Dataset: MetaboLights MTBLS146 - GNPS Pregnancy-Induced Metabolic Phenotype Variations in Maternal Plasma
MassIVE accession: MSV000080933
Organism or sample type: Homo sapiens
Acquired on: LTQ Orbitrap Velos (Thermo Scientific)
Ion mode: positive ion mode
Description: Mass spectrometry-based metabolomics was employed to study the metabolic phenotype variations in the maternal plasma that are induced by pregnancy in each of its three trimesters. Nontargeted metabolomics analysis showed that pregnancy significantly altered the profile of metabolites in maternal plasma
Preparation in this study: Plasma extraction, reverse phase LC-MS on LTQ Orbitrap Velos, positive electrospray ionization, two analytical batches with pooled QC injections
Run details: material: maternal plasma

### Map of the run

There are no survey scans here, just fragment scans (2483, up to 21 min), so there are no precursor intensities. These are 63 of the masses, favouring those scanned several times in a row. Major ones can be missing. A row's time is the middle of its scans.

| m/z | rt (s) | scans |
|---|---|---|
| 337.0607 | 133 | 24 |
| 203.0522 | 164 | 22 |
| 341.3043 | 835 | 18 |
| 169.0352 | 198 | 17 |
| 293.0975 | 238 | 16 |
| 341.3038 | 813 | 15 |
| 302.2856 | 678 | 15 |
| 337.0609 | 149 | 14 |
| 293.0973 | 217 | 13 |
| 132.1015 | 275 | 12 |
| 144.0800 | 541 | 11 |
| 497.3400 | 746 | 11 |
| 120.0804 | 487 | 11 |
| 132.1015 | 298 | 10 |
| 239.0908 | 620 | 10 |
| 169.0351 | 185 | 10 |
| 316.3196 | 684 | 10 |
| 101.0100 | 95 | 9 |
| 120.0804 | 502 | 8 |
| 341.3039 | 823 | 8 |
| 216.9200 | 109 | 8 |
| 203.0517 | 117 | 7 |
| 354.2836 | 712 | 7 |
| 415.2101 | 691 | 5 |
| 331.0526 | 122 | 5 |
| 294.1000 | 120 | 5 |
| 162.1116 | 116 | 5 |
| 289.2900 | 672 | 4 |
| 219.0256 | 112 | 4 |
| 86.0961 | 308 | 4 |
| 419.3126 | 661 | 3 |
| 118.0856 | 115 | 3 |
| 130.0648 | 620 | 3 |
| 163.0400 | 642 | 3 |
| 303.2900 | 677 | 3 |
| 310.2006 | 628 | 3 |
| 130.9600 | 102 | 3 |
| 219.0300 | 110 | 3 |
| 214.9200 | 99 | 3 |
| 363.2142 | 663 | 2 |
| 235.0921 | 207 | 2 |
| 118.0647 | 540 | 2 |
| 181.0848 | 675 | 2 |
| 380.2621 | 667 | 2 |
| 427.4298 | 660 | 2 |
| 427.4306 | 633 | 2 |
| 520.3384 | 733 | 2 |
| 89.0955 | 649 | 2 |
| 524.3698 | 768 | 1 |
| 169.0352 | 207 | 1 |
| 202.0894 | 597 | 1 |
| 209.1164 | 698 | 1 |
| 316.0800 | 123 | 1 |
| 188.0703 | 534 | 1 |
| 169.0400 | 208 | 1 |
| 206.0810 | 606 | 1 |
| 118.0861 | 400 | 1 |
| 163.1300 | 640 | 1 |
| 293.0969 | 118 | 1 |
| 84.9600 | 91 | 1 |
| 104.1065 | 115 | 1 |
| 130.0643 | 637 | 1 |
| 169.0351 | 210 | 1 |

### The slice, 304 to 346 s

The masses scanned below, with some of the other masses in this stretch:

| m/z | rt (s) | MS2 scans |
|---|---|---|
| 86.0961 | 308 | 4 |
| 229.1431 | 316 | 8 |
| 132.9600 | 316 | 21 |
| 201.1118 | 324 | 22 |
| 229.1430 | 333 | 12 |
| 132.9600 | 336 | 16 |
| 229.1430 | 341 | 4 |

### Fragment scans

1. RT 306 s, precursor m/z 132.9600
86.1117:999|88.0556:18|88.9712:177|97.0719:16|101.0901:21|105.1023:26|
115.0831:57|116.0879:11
Reads as inorganic or metal-containing ion. A better scan would help confirm this.

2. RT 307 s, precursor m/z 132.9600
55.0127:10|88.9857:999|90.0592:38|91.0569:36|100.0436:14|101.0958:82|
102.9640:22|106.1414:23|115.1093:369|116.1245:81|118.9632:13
Reads as inorganic or metal-containing ion. A better scan would help confirm this.

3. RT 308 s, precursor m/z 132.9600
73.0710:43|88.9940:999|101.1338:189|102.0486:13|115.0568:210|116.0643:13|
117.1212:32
Reads as inorganic or metal-containing ion. A better scan would help confirm this.

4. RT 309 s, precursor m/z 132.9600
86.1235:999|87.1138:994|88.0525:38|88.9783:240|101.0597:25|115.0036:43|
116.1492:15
Reads as inorganic or metal-containing ion. A better scan would help confirm this.

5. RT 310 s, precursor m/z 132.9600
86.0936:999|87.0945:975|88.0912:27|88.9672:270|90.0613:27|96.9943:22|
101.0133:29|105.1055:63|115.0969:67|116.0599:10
Reads as inorganic or metal-containing ion. A better scan would help confirm this.

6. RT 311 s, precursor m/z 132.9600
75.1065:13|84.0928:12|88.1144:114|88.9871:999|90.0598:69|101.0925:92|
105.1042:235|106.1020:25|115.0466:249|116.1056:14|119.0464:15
Reads as inorganic or metal-containing ion. A better scan would help confirm this.

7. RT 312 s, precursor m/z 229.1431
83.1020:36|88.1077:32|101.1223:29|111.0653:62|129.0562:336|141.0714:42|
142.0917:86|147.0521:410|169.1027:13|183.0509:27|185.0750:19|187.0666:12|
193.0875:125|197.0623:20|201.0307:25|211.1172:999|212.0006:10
Ion formula probably C12H21O4+. A better scan would help confirm this. Some main peaks are unassigned, so the spectrum may be mixed.

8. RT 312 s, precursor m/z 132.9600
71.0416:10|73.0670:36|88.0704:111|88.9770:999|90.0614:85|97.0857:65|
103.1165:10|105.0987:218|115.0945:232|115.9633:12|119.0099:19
Reads as inorganic or metal-containing ion. A better scan would help confirm this.

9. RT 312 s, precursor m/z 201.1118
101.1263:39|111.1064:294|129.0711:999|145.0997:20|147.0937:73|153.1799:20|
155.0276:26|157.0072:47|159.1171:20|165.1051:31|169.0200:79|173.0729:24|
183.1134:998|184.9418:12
Ion formula probably C10H17O4+. A better scan would help confirm this. Some main peaks are unassigned, so the spectrum may be mixed.

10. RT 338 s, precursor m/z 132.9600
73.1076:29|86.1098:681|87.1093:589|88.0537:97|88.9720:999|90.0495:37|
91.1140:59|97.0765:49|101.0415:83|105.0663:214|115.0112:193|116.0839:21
Reads as inorganic or metal-containing ion. A better scan would help confirm this.

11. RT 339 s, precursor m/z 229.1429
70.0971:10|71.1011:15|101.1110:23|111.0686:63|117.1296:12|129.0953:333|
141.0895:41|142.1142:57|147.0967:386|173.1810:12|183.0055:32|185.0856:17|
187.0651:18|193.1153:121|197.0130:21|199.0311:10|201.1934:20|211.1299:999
Ion formula probably C12H21O4+. A better scan would help confirm this.

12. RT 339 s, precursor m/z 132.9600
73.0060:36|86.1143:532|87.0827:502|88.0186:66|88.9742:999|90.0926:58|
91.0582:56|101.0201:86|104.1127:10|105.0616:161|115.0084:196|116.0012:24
Reads as inorganic or metal-containing ion. A better scan would help confirm this.

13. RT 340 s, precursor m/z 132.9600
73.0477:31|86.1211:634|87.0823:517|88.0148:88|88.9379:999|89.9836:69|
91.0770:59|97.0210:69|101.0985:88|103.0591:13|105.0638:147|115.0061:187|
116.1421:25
Reads as inorganic or metal-containing ion. A better scan would help confirm this.

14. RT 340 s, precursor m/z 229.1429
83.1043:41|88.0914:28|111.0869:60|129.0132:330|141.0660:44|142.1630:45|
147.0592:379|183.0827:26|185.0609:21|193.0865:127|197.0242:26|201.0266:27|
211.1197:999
Ion formula probably C12H21O4+. A better scan would help confirm this. Some main peaks are unassigned, so the spectrum may be mixed.

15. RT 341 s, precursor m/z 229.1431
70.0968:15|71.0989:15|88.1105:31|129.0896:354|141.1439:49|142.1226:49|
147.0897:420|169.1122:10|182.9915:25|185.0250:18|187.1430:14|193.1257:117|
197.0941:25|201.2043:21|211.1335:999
Ion formula probably C12H21O4+.
Fragment ions: 129.0896 C7H13O2+ loss of C5H8O2; 211.1335 C12H19O3+ loss of H2O

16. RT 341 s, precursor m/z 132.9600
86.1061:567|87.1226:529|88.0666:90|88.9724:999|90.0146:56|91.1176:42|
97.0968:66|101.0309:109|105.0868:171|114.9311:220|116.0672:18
Reads as inorganic or metal-containing ion. A better scan would help confirm this.

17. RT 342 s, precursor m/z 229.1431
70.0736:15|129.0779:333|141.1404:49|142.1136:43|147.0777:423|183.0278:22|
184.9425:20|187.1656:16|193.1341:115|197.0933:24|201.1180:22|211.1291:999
Ion formula probably C12H21O4+. A better scan would help confirm this.

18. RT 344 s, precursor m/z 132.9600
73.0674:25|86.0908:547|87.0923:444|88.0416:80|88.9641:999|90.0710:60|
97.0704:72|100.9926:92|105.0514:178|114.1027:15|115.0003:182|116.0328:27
Reads as inorganic or metal-containing ion. A better scan would help confirm this.

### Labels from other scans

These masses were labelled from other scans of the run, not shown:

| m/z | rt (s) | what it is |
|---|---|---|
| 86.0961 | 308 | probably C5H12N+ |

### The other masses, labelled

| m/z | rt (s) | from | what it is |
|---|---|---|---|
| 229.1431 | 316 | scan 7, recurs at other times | tentatively C12H21O4+ (the spectrum may be mixed) (perhaps background, or a peak's tail) |
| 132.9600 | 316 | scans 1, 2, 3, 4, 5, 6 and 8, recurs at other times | probably an inorganic or metal-containing ion (perhaps background, or a peak's tail) |
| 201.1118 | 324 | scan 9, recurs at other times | tentatively C10H17O4+ (the spectrum may be mixed) (perhaps background, or a peak's tail) |
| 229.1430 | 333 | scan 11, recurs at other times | tentatively C12H21O4+ (perhaps background, or a peak's tail) |
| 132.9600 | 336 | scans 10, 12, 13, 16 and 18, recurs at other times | probably an inorganic or metal-containing ion (perhaps background, or a peak's tail) |
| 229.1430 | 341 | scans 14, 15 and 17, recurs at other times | tentatively C12H21O4+ (the spectrum may be mixed) (perhaps background, or a peak's tail) |